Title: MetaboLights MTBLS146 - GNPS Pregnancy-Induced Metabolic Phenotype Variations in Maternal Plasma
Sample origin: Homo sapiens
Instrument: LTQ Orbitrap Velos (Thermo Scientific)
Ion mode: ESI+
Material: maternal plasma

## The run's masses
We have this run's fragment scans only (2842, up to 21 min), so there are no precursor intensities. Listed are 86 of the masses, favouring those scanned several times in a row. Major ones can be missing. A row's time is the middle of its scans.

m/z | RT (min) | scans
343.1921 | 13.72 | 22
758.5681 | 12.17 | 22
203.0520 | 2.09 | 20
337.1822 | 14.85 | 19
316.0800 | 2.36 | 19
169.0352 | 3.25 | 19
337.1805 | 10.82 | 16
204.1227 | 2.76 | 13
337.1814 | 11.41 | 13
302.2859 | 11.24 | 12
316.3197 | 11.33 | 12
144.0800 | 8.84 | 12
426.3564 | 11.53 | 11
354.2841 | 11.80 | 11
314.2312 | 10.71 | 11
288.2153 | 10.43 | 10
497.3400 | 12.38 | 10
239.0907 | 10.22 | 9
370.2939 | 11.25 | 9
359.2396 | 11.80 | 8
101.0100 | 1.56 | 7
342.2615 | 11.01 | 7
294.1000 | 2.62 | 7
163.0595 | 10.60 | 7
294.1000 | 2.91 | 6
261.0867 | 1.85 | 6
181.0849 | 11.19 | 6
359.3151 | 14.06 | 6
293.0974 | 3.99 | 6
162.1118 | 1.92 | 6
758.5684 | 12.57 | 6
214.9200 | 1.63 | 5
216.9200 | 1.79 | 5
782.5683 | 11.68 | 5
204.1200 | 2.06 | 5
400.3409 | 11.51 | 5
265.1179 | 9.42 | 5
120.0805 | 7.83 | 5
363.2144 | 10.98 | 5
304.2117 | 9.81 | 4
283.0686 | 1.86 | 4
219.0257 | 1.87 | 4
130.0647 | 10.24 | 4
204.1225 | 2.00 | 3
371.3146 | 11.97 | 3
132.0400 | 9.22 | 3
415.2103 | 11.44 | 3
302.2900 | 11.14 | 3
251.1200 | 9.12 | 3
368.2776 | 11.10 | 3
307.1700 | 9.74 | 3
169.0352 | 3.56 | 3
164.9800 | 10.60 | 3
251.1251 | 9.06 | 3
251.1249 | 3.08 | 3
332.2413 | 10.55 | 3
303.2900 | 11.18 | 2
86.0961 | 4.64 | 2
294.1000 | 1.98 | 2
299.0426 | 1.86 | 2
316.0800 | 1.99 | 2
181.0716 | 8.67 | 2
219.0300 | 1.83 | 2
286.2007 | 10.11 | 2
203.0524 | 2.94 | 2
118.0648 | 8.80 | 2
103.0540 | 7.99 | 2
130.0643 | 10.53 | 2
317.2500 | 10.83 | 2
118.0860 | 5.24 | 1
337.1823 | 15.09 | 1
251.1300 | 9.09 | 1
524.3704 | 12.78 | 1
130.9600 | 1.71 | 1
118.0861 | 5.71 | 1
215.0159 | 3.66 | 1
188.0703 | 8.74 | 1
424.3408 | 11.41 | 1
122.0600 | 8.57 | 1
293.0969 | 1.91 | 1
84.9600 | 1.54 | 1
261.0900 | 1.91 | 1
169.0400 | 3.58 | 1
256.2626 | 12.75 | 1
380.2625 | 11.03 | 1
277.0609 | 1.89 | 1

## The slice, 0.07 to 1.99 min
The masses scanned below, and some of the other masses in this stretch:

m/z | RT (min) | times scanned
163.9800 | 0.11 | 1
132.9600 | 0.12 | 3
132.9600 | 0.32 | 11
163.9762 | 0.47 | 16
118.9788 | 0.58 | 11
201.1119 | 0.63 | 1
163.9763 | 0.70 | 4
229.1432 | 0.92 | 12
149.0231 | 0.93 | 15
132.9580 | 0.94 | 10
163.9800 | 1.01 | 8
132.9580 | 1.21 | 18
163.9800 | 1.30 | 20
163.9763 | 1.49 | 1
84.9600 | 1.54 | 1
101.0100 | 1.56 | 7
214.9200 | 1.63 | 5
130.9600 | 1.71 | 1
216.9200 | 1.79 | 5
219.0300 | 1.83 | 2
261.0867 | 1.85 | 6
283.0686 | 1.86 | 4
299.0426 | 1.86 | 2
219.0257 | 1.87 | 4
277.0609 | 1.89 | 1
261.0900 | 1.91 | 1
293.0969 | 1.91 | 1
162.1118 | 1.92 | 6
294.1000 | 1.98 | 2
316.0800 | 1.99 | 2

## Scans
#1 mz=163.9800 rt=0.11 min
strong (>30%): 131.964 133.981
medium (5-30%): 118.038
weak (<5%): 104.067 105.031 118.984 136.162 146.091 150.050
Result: Reads as inorganic or metal-containing ion. This scan alone may not settle the call. Estimated probability 0.78.

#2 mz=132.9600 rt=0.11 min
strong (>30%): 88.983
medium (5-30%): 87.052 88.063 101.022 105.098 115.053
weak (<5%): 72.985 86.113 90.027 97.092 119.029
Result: Reads as inorganic or metal-containing ion. This scan alone may not settle the call. Estimated probability 0.78.

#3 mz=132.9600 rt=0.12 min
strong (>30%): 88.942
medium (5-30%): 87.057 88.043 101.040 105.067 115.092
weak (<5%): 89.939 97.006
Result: Reads as inorganic or metal-containing ion. This scan alone may not settle the call. Estimated probability 0.78.

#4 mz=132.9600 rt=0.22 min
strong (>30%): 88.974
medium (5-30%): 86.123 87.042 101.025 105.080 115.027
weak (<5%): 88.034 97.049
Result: Reads as inorganic or metal-containing ion. This scan alone may not settle the call. Estimated probability 0.78.

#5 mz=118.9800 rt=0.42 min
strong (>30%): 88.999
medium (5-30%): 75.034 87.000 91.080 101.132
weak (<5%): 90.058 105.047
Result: Reads as inorganic or metal-containing ion. This scan alone may not settle the call. Estimated probability 0.78.

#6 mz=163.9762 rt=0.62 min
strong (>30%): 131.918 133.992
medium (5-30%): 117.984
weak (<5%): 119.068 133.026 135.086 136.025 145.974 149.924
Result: Reads as inorganic or metal-containing ion. This scan alone may not settle the call. Estimated probability 0.77.

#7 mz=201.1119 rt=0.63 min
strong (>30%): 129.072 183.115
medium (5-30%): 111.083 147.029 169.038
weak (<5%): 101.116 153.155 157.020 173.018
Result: Tentative composition C10H17O4+. This scan alone may not settle the call. Some main peaks are unassigned, so the spectrum may be mixed.

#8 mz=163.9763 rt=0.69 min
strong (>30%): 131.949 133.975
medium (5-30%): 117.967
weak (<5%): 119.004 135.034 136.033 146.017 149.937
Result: Reads as inorganic or metal-containing ion. This scan alone may not settle the call. Estimated probability 0.76.

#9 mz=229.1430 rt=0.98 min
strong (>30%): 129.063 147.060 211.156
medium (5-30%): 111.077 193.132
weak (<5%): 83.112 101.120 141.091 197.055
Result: Ion formula C12H21O4+; adduct and structure open. This scan alone may not settle the call. Some main peaks are unassigned, so the spectrum may be mixed.

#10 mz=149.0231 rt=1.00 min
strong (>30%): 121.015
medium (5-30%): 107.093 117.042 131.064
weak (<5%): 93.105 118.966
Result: Tentative composition C8H5O3+. This scan alone may not settle the call. Some main peaks are unassigned, so the spectrum may be mixed.

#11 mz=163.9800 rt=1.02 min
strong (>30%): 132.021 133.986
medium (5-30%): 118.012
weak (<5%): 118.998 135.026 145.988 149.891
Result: Reads as inorganic or metal-containing ion. This scan alone may not settle the call. Estimated probability 0.78.

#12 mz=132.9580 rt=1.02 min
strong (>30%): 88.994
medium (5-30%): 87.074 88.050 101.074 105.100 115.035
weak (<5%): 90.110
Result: Reads as inorganic or metal-containing ion. This scan alone may not settle the call. Estimated probability 0.75.

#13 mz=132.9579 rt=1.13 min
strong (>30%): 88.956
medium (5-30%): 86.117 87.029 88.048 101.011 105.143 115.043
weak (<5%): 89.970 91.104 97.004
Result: Reads as inorganic or metal-containing ion. This scan alone may not settle the call. Estimated probability 0.68.

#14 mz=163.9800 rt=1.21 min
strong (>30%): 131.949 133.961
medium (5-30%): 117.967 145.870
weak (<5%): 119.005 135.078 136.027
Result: Reads as inorganic or metal-containing ion. This scan alone may not settle the call. Estimated probability 0.78.

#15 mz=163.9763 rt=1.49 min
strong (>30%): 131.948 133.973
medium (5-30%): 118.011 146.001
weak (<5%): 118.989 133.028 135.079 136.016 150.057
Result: Reads as inorganic or metal-containing ion. This scan alone may not settle the call. Estimated probability 0.77.

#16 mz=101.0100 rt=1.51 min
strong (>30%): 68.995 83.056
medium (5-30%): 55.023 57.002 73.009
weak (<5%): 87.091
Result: Reads as inorganic or metal-containing ion. This scan alone may not settle the call. Estimated probability 0.78.

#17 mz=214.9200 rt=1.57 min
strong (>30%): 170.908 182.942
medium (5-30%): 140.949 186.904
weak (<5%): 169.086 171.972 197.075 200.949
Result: Reads as inorganic or metal-containing ion. This scan alone may not settle the call. Estimated probability 0.78.

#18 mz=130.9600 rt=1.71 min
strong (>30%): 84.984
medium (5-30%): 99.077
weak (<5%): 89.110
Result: Reads as inorganic or metal-containing ion. This scan alone may not settle the call. Estimated probability 0.78.

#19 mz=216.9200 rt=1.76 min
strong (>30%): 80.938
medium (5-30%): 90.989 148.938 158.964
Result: Reads as inorganic or metal-containing ion. This scan alone may not settle the call. Estimated probability 0.78.

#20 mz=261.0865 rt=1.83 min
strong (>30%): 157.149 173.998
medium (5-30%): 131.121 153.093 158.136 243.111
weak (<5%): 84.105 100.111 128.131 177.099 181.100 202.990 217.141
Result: Ion formula C8H18N2NaO4S+; adduct and structure open. This scan alone may not settle the call. Some main peaks are unassigned, so the spectrum may be mixed.

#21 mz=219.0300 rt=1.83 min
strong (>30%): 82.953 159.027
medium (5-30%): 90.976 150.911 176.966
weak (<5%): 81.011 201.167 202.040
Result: Reads as inorganic or metal-containing ion. This scan alone may not settle the call. Estimated probability 0.78.

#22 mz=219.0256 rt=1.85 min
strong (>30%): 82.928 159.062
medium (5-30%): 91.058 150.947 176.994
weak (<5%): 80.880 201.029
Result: Reads as inorganic or metal-containing ion. This scan alone may not settle the call. Estimated probability 0.78.

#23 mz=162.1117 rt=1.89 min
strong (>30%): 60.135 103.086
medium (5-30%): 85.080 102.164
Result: Ion formula C7H16NO3+; adduct and structure open. This scan alone may not settle the call. Some main peaks are unassigned, so the spectrum may be mixed.

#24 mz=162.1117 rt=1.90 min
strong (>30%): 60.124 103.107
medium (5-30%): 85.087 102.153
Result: Tentative composition C7H16NO3+. This scan alone may not settle the call. Some main peaks are unassigned, so the spectrum may be mixed.

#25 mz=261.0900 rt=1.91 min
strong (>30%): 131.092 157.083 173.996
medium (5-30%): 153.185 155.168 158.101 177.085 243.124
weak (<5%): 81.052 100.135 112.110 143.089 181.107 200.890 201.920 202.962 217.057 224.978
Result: Likely 4-(2-Hydroxyethyl)-1-piperazineethanesulfonic acid, O=S(=O)(O)CCN1CCN(CCO)CC1 (C8H18N2O4S, [M+Na]+). Estimated probability 0.84. Class: Diazinanes. This scan alone may not settle the call.
Fragment ions:
177.085 C6H13N2O4+ (loss of C2H5NaS)
157.083 C6H14NaO3+
Structure candidates for C8H18N2O4S [M+Na]+, most likely first:
84% 4-(2-Hydroxyethyl)-1-piperazineethanesulfonic acid, O=S(=O)(O)CCN1CCN(CCO)CC1
16% none of these

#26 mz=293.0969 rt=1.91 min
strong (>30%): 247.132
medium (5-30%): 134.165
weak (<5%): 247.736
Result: Ion formula C10H17N2O8+; adduct and structure open. This scan alone may not settle the call. Some main peaks are unassigned, so the spectrum may be mixed.

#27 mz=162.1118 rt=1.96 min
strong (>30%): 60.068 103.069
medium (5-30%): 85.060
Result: Tentative composition C7H16NO3+. This scan alone may not settle the call. Some main peaks are unassigned, so the spectrum may be mixed.

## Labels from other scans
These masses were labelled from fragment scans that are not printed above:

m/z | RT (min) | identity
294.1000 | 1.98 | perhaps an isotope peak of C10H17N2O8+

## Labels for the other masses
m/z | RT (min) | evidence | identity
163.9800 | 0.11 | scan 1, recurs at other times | probably an inorganic or metal-containing ion (perhaps background, or a peak's tail)
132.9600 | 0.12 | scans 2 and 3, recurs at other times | probably an inorganic or metal-containing ion (perhaps background, or a peak's tail)
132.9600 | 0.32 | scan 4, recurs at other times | probably an inorganic or metal-containing ion (perhaps background, or a peak's tail)
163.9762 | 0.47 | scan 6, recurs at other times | probably an inorganic or metal-containing ion (perhaps background, or a peak's tail)
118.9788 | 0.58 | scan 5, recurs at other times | probably an inorganic or metal-containing ion (perhaps background, or a peak's tail)
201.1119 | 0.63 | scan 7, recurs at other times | tentatively C10H17O4+ (the spectrum may be mixed) (perhaps background, or a peak's tail)
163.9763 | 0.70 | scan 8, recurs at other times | probably an inorganic or metal-containing ion (perhaps background, or a peak's tail)
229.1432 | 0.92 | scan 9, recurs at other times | probably C12H21O4+ (the spectrum may be mixed) (perhaps background, or a peak's tail)
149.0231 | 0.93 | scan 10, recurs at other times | tentatively C8H5O3+ (the spectrum may be mixed) (perhaps background, or a peak's tail)
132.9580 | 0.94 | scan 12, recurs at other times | probably an inorganic or metal-containing ion (perhaps background, or a peak's tail)
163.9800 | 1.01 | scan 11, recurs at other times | probably an inorganic or metal-containing ion (perhaps background, or a peak's tail)
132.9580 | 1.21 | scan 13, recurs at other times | probably an inorganic or metal-containing ion (perhaps background, or a peak's tail)
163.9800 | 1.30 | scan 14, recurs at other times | probably an inorganic or metal-containing ion (perhaps background, or a peak's tail)
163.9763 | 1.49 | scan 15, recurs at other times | probably an inorganic or metal-containing ion (perhaps background, or a peak's tail)
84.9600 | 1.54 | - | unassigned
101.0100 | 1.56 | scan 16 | probably an inorganic or metal-containing ion
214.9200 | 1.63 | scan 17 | probably an inorganic or metal-containing ion
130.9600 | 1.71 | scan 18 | probably an inorganic or metal-containing ion
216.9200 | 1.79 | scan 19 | probably an inorganic or metal-containing ion
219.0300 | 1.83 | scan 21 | probably an inorganic or metal-containing ion
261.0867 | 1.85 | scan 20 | probably C8H18N2NaO4S+ (the spectrum may be mixed)
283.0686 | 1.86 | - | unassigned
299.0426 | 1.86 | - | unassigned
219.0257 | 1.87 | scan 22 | probably an inorganic or metal-containing ion
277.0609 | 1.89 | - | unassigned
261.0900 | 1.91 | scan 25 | likely 4-(2-Hydroxyethyl)-1-piperazineethanesulfonic acid, C8H18N2O4S [M+Na]+, usually a lab contaminant
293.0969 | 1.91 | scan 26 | probably C10H17N2O8+ (the spectrum may be mixed)
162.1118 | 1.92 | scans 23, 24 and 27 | probably C7H16NO3+ (the spectrum may be mixed)
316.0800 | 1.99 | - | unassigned